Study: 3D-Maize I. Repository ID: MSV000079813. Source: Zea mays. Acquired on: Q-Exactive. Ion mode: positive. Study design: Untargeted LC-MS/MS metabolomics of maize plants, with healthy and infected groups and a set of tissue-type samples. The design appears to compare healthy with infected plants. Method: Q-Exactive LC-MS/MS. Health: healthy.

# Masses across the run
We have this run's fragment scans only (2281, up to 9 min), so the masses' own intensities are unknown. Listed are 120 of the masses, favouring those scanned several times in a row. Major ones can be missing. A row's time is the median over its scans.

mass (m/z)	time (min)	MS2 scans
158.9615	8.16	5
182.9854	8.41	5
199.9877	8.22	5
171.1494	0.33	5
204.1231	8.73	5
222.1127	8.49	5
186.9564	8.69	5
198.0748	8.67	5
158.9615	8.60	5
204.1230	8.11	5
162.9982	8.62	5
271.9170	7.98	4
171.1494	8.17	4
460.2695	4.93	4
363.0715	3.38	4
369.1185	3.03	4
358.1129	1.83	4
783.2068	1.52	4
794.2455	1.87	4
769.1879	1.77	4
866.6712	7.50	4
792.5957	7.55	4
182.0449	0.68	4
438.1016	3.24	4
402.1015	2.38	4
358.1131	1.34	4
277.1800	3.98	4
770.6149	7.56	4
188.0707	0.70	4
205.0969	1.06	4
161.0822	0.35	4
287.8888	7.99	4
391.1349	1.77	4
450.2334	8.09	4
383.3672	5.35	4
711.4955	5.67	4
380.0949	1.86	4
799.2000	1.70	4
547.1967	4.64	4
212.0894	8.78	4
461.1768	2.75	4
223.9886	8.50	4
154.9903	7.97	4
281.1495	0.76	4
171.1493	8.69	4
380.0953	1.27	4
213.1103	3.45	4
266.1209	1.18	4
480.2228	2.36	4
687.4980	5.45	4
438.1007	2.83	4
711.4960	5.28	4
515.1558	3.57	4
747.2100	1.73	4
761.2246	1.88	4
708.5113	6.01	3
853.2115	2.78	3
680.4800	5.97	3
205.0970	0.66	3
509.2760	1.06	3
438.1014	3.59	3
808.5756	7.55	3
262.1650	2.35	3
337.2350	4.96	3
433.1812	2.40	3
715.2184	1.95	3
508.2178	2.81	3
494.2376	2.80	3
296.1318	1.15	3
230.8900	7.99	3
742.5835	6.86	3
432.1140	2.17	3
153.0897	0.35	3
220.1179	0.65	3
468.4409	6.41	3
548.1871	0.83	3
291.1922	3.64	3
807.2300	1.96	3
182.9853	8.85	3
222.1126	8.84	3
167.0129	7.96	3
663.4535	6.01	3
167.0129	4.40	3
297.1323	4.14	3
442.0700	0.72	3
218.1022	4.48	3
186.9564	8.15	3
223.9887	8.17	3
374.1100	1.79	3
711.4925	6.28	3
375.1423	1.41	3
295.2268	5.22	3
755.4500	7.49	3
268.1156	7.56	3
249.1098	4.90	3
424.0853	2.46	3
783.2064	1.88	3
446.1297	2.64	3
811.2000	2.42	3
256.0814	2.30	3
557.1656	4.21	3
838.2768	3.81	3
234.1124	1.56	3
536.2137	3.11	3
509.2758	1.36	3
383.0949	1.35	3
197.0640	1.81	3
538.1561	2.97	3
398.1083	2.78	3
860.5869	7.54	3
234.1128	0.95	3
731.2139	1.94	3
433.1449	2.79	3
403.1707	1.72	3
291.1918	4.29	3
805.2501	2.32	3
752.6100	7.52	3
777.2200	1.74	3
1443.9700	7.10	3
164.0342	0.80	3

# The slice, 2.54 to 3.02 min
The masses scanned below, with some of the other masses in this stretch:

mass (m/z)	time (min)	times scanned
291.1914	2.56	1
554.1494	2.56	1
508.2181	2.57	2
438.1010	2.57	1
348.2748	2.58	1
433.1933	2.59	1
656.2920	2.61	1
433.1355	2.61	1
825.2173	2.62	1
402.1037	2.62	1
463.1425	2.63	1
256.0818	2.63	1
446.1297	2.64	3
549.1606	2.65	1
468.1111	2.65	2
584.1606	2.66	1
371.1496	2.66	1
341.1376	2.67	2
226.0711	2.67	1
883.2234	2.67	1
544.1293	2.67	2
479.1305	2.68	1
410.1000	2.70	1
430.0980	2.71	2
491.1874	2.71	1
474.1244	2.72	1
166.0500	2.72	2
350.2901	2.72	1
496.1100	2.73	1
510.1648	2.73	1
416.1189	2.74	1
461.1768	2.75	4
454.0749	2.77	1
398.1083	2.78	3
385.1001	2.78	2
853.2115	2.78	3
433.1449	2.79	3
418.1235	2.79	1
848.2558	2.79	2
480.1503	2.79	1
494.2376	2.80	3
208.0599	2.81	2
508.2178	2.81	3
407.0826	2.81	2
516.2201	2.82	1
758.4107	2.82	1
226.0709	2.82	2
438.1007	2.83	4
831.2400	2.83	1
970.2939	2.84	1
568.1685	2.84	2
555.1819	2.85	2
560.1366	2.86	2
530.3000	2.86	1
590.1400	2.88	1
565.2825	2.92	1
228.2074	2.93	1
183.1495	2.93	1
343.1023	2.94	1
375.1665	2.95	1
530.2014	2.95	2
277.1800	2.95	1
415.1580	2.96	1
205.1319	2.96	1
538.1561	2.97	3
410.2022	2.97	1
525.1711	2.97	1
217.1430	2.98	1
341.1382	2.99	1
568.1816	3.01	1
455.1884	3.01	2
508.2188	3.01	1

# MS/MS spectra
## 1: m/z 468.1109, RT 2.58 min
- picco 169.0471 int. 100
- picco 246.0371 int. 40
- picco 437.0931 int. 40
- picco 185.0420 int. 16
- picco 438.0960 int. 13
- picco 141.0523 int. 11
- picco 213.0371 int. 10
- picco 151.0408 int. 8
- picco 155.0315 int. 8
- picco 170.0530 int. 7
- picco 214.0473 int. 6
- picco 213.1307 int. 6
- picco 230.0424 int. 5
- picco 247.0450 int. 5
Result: Likely formula C18H23NO12 ([M+Na]+, ion C18H23NNaO12+). This ion alone may not settle the call. Estimated probability 0.83.

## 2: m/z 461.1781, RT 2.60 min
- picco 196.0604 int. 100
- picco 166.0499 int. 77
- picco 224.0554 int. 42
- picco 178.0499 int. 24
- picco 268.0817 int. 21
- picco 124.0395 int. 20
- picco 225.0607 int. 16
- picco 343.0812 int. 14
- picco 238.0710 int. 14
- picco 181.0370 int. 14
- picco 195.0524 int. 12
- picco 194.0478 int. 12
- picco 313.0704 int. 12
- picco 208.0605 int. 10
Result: Tentative composition C19H29N2O11+. This scan alone may not settle the call. Estimated probability 0.59.

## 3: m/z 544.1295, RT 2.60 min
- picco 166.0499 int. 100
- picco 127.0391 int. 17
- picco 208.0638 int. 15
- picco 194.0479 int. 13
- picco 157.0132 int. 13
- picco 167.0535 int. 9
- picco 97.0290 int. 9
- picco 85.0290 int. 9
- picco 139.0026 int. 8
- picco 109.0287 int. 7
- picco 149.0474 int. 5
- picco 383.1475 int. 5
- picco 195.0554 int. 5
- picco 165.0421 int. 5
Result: Small ions: 109.0287 C6H5O2+, 97.0290 C5H5O2+, 85.0290 C4H5O2+. No formula scored well. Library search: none.

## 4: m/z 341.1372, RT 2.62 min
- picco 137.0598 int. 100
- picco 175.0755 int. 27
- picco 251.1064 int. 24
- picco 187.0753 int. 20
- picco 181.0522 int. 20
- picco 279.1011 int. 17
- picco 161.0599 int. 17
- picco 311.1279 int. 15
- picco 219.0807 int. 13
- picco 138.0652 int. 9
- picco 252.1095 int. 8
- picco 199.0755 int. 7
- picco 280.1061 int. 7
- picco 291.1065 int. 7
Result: Ion formula C20H21O5+; adduct and structure open. Estimated probability 1.00.

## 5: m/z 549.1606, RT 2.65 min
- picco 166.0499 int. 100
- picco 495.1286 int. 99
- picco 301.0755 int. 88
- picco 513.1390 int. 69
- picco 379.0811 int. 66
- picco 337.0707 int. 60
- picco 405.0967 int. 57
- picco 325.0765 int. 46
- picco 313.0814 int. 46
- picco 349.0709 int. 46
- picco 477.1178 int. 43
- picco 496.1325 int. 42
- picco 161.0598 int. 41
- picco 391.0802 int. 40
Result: Neutral losses: 2 H2O to 513.1390, 3 H2O to 495.1286. Likely formula C26H28O13 ([M+H]+, ion C26H29O13+).

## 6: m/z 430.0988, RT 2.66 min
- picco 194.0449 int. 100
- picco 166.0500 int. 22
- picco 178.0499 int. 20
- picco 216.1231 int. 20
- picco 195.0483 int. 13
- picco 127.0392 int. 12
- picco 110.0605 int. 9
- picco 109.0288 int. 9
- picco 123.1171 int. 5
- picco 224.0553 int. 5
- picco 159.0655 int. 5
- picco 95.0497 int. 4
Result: Small ions: 123.1171 C9H15+, 110.0605 C6H8NO+, 109.0288 C6H5O2+. Ranked ion formulas (unconfirmed): C18H24NO7S2+ 0.15. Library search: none.

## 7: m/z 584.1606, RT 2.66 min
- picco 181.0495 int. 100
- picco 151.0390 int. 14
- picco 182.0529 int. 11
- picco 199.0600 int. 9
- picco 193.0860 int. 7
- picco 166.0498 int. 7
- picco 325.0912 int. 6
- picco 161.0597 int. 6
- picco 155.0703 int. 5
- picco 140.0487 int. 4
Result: Ion formula C25H30NO15+; adduct and structure open. Estimated probability 0.98.

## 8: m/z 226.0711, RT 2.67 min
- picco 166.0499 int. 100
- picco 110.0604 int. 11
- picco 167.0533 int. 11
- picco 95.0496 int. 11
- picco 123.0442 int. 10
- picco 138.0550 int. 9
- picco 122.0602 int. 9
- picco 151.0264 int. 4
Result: Neutral losses: C2H4O2 to 166.0499. Tentatively HDMBOA, COc1ccc2c(c1)OC(O)C(=O)N2OC (C10H11NO5, [M+H]+). Estimated probability 0.66.
Structure candidates for C10H11NO5 [M+H]+, most likely first:
HDMBOA, COc1ccc2c(c1)OC(O)C(=O)N2OC: 0.66
4-hydroxy-2,7-dimethoxy-1,4-benzoxazin-3-one, COc1ccc2c(c1)OC(OC)C(=O)N2O: 0.04
COC(=O)C(=O)Nc1cc(OC)ccc1O (in silico): 0.03
not listed: 0.27

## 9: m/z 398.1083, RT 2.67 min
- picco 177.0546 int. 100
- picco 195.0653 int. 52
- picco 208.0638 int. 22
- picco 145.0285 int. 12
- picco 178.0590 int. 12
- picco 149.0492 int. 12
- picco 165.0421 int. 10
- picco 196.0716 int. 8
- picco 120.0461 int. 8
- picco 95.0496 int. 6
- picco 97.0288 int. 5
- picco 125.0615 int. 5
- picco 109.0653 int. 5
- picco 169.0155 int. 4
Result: Tentative composition C17H20NO10+. This ion alone may not settle the call. Estimated probability 0.90.

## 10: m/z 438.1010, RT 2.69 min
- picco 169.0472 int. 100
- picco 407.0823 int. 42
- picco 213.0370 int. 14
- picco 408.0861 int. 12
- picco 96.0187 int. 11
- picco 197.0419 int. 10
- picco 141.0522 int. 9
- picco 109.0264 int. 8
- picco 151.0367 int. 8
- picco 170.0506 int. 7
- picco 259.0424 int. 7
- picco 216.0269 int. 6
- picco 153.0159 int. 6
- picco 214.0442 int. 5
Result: Likely formula C17H21NO11 ([M+Na]+, ion C17H21NNaO11+). This ion alone may not settle the call. Estimated probability 0.86.

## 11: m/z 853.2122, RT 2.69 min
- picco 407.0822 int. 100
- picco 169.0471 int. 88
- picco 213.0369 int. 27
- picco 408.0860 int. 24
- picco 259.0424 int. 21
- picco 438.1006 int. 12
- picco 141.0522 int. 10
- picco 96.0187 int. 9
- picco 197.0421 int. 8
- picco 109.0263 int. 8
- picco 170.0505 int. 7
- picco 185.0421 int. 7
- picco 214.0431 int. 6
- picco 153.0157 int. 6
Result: Appears at about the same time as scan 10, and the two masses fit one molecule, C17H21NO11, as [M+Na]+ there and [2M+Na]+ here. So this ion is probably C34H42N2NaO22+.

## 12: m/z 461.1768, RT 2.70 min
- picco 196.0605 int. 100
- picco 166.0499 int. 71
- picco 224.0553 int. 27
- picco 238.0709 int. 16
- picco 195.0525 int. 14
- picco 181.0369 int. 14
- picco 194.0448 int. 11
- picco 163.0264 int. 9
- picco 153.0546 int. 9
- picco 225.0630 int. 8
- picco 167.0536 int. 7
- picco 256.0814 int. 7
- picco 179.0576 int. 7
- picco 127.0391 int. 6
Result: Likely formula C19H25NO11 ([M+NH4]+, ion C19H29N2O11+). This scan alone may not settle the call. Estimated probability 0.72.

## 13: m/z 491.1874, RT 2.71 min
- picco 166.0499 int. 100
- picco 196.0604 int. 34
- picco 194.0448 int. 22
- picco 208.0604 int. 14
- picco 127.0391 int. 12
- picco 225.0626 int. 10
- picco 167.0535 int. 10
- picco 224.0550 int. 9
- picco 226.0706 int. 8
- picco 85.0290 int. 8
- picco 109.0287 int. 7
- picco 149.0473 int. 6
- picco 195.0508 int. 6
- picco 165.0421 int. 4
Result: Small ions: 109.0287 C6H5O2+, 85.0290 C4H5O2+. No formula scored well. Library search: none.

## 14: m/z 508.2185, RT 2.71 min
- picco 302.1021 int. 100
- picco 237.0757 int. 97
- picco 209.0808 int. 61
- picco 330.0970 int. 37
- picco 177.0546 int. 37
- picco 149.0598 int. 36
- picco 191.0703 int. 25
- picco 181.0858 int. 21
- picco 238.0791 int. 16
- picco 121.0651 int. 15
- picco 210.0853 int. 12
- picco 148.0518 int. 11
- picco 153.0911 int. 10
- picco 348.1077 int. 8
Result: Tentative composition C25H34NO10+. Estimated probability 0.81.

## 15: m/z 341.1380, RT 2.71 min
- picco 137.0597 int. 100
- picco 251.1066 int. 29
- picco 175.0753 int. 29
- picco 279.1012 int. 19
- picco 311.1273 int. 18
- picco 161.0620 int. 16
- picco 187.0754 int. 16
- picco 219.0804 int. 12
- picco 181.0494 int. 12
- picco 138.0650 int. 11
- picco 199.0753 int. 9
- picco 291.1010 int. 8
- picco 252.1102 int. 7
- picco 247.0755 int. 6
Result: Ion formula C20H21O5+; adduct and structure open. Estimated probability 1.00.
Structure candidates for C20H22O6 [M+H-H2O]+, most likely first:
Dehydrodiconiferyl alcohol, COc1cc(C2Oc3c(OC)cc(C=CCO)cc3C2CO)ccc1O: 0.09
COc1cc(C2Oc3cc(C=CCO)cc(OC)c3C2CO)ccc1O: 0.03
not listed: 0.88

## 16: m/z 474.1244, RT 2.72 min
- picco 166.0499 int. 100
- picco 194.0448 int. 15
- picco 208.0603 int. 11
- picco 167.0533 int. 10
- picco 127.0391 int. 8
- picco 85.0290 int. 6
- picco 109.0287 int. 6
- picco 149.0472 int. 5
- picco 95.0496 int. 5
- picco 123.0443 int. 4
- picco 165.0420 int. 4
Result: Ion formula C19H24NO13+; adduct and structure open. Estimated probability 0.99.

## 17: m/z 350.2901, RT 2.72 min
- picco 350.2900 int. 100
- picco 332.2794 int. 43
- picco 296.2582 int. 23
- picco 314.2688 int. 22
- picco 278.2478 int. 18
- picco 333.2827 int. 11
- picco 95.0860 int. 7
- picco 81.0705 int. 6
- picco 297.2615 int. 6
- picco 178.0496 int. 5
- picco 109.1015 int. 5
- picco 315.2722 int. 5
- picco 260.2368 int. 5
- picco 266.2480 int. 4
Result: Likely formula C18H39NO5 ([M+H]+, ion C18H40NO5+). Estimated probability 0.96.

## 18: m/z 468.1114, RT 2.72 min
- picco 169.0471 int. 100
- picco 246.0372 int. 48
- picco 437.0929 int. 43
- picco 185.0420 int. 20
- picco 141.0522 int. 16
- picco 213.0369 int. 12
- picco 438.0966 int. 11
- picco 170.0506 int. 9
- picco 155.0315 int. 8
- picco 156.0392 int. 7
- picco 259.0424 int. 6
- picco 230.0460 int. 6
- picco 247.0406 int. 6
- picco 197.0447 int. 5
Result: Likely formula C18H23NO12 ([M+Na]+, ion C18H23NNaO12+). This ion alone may not settle the call. Estimated probability 0.78.

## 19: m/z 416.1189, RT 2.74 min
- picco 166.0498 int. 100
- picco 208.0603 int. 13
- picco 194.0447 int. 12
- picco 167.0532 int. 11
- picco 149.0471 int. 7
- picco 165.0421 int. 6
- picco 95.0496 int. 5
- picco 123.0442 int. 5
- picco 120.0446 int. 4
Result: Ion formula C17H22NO11+; adduct and structure open. Estimated probability 0.94.

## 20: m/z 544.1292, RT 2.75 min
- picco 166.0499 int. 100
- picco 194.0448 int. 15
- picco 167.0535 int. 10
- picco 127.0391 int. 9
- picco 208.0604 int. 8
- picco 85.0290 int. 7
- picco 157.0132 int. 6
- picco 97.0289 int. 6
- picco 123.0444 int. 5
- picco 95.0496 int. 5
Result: Small ions: 97.0289 C5H5O2+, 85.0290 C4H5O2+. No formula scored well. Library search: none.

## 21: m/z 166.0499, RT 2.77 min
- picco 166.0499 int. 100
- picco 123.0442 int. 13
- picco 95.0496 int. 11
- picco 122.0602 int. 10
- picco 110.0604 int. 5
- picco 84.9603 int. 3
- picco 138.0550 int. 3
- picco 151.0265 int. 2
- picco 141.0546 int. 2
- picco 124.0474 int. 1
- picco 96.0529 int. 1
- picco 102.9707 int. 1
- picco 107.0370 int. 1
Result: [M+H]+ of C8H7NO3. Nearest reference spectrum Coixol, COc1ccc2[nH]c(=O)oc2c1; the fit is partial, so an isomer is as likely.

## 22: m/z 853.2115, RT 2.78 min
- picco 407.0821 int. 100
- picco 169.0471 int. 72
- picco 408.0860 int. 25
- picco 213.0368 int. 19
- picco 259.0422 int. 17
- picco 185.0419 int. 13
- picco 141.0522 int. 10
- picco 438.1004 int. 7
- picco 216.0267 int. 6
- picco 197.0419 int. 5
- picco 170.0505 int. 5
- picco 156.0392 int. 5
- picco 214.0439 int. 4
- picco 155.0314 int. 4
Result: Comes out with scan 10, and together they fit one molecule, C17H21NO11, as [M+Na]+ there and [2M+Na]+ here. So this ion is probably C34H42N2NaO22+.

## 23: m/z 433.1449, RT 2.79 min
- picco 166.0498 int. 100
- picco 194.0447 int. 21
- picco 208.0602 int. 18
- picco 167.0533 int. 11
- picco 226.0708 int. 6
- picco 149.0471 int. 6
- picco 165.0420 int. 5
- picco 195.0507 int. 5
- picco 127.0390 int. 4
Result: Appears at about the same time as scan 10, and the two masses fit one molecule, C17H21NO11, as [M+Na]+ there and [M+NH4]+ here. That would make the ion C17H25N2O11+.

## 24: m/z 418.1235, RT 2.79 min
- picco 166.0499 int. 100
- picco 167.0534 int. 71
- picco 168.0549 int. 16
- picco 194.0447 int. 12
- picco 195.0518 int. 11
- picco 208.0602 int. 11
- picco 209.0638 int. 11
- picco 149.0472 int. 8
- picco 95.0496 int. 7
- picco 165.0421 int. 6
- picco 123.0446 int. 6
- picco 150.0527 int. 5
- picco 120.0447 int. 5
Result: Small ions: 123.0446 C7H7O2+, 95.0496 C6H7O+. No formula scored well. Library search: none.

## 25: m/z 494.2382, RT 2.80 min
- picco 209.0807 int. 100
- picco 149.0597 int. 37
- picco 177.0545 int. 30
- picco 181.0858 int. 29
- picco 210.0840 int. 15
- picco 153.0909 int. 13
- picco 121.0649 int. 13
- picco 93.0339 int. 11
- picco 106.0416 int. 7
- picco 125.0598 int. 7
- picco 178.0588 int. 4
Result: Likely formula C25H32O9 ([M+NH4]+, ion C25H36NO9+). Estimated probability 0.99.
Structure candidates for C25H32O9 [M+NH4]+, most likely first:
COc1cc(C(OC(C)=O)C(C)Oc2c(OC)cc(C=CCO)cc2OC)cc(OC)c1OC: 0.12
not listed: 0.88

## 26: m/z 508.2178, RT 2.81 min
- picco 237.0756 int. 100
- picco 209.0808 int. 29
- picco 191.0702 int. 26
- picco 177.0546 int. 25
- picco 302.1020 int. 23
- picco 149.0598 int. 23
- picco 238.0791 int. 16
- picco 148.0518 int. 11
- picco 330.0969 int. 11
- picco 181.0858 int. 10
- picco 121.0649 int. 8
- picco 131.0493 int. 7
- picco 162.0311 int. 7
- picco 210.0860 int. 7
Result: Tentative composition C25H34NO10+. Estimated probability 0.81.

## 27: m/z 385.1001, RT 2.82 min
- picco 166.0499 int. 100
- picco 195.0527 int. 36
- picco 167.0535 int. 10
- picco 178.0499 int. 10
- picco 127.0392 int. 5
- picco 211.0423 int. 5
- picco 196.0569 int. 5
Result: Small ions: 127.0392 C6H7O3+. Ranked ion formulas (unconfirmed): C15H21N4O4S2+ 0.44. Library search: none.

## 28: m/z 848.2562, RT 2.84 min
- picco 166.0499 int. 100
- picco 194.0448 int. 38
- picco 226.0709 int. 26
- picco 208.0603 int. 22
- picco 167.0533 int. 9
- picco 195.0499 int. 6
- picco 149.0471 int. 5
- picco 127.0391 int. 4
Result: Likely formula C17H21NO11 ([2M+NH4]+, ion C34H46N3O22+). This ion alone may not settle the call. Estimated probability 0.87.

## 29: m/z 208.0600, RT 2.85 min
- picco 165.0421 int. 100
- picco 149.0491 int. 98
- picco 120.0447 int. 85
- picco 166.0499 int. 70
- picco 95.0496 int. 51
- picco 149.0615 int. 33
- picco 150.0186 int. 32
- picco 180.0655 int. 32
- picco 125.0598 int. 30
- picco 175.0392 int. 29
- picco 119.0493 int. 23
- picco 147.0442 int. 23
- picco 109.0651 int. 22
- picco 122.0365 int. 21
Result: Neutral losses: CO to 180.0655, C2H2O to 166.0499. Tentative composition C10H10NO4+. This ion alone may not settle the call. Estimated probability 0.74.

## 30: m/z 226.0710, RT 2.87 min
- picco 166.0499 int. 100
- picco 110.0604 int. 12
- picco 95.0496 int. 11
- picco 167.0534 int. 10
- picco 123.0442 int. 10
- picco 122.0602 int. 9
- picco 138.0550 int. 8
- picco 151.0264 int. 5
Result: Ion formula C10H12NO5+; adduct and structure open. Estimated probability 1.00.

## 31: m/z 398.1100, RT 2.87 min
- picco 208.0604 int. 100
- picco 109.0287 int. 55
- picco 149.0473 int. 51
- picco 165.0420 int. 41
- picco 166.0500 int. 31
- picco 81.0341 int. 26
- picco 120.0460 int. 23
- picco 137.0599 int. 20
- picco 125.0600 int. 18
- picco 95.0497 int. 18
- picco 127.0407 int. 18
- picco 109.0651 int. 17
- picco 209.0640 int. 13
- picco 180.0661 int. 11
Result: Tentative composition C17H20NO10+. This ion alone may not settle the call. Estimated probability 0.62.

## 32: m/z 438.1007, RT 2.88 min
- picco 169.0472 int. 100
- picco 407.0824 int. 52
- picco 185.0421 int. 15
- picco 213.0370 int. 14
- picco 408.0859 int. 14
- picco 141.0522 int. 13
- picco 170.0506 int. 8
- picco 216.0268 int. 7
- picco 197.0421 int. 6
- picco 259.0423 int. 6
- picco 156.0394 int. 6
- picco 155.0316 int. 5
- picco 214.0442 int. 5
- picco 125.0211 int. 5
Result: Likely formula C17H21NO11 ([M+Na]+, ion C17H21NNaO11+). This ion alone may not settle the call. Estimated probability 0.87.

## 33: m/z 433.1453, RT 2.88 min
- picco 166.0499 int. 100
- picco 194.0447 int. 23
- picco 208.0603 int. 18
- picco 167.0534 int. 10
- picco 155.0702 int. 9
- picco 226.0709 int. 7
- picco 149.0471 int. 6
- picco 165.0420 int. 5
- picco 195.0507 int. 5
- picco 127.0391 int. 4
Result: Comes out with scan 10, and together they fit one molecule, C17H21NO11, as [M+Na]+ there and [M+NH4]+ here. The ion is then C17H25N2O11+.

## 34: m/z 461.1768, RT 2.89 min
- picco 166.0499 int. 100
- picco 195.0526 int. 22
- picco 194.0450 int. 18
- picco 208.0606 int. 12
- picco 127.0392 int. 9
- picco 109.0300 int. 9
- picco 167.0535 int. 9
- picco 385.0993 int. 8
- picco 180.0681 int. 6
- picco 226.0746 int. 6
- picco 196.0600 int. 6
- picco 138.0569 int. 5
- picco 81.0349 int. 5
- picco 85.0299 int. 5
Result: Likely formula C19H25NO11 ([M+NH4]+, ion C19H29N2O11+). Estimated probability 0.81.

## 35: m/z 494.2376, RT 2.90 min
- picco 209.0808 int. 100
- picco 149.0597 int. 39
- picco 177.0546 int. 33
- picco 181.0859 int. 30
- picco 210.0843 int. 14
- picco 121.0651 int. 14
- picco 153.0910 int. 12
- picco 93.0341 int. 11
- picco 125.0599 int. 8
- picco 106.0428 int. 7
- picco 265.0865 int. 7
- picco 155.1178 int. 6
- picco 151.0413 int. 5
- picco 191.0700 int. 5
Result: Likely formula C25H32O9 ([M+NH4]+, ion C25H36NO9+). Estimated probability 0.98.
Structure candidates for C25H32O9 [M+NH4]+, most likely first:
COc1cc(C(OC(C)=O)C(C)Oc2c(OC)cc(C=CCO)cc2OC)cc(OC)c1OC: 0.12
not listed: 0.88

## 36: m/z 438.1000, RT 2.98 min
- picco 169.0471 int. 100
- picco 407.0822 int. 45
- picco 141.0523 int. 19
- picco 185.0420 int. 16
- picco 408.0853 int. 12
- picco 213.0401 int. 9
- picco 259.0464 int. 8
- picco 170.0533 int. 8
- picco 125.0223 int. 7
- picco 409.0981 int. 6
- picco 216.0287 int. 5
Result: Likely formula C17H21NO11 ([M+Na]+, ion C17H21NNaO11+). This ion alone may not settle the call. Estimated probability 0.87.

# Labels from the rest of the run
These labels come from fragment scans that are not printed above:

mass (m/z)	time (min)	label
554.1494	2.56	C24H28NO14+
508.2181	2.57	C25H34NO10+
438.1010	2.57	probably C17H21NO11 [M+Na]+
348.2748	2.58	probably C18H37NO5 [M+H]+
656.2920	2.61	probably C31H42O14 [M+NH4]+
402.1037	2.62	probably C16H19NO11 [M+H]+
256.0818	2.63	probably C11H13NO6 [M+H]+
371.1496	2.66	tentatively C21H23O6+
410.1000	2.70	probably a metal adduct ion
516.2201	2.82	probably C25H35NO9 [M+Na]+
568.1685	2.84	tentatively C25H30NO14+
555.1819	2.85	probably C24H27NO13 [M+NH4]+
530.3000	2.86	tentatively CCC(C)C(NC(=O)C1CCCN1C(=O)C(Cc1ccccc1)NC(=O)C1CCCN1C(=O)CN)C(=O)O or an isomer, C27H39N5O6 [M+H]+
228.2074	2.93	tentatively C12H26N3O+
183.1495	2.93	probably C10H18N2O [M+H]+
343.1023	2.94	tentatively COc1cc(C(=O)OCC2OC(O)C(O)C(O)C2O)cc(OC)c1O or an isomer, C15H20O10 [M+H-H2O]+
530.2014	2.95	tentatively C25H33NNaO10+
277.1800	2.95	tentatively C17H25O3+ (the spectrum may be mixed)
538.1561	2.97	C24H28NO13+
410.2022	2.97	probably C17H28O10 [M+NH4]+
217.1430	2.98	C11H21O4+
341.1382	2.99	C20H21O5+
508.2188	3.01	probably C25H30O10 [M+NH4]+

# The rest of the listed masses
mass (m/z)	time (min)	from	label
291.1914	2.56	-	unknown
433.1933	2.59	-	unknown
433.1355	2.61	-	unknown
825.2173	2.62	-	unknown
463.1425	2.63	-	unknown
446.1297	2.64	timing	probably [M+H]+ of the molecule that gives 468.1111 (C18H23NO12)
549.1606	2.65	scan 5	probably C26H28O13 [M+H]+
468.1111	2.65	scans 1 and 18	probably C18H23NO12 [M+Na]+
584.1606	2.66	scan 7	C25H30NO15+
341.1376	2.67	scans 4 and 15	C20H21O5+
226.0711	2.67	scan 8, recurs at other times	tentatively HDMBOA, C10H11NO5 [M+H]+ (perhaps background, or a peak's tail)
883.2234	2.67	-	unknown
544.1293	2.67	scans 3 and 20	unknown
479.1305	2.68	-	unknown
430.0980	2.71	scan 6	unknown
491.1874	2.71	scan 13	unknown
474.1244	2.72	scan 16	C19H24NO13+
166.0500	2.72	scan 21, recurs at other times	tentatively Coixol or an isomer, C8H7NO3 [M+H]+ (perhaps background, or a peak's tail)
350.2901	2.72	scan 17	probably C18H39NO5 [M+H]+
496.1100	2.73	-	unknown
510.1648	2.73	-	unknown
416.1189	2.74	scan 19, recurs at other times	C17H22NO11+ (perhaps background, or a peak's tail)
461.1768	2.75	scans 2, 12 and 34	probably C19H25NO11 [M+NH4]+
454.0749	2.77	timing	probably [M+K]+ of the molecule that gives 438.1007 (C17H21NO11)
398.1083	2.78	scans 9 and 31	tentatively C17H20NO10+
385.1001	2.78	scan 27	unknown
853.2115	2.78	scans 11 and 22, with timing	probably [2M+Na]+ of the molecule that gives 438.1007 (C17H21NO11)
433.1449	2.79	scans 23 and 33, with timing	probably [M+NH4]+ of the molecule that gives 438.1007 (C17H21NO11)
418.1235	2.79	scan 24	unknown
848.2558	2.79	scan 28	probably C17H21NO11 [2M+NH4]+
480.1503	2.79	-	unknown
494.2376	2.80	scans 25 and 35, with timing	probably [M+H]+ of the molecule that gives 516.2201 (C25H35NO9)
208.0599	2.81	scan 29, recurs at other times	tentatively C10H10NO4+ (perhaps background, or a peak's tail)
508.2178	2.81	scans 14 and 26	tentatively C25H34NO10+
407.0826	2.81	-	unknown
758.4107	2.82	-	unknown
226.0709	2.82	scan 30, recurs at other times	C10H12NO5+ (perhaps background, or a peak's tail)
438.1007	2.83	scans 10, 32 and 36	probably C17H21NO11 [M+Na]+
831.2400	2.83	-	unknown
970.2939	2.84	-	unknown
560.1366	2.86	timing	probably [M+Na]+ of the molecule that gives 555.1819 (C24H27NO13)
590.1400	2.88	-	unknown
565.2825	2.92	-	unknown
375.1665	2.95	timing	probably [M+H-H2O]+ of the molecule that gives 410.2022 (C17H28O10)
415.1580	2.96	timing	probably [M+Na]+ of the molecule that gives 410.2022 (C17H28O10)
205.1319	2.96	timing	probably [M+Na]+ of the molecule that gives 183.1495 (C10H18N2O)
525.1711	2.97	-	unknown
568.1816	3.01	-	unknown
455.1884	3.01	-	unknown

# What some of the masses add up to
- At 2.65 min, 2 masses probably come from one molecule, C18H23NO12: 468.1111 [M+Na]+ and 446.1297 [M+H]+.
- At 2.82 min, 2 masses probably come from one molecule, C25H35NO9: 516.2201 [M+Na]+ and 494.2376 [M+H]+.
- At 2.83 min, 4 masses probably come from one molecule, C17H21NO11: 438.1007 [M+Na]+, 433.1449 [M+NH4]+, 454.0749 [M+K]+ and 853.2115 [2M+Na]+.
- At 2.85 min, 2 masses probably come from one molecule, C24H27NO13: 555.1819 [M+NH4]+ and 560.1366 [M+Na]+.
- At 2.93 min, 2 masses probably come from one molecule, C10H18N2O: 183.1495 [M+H]+ and 205.1319 [M+Na]+.
- At 2.97 min, 3 masses probably come from one molecule, C17H28O10: 410.2022 [M+NH4]+, 415.1580 [M+Na]+ and 375.1665 [M+H-H2O]+.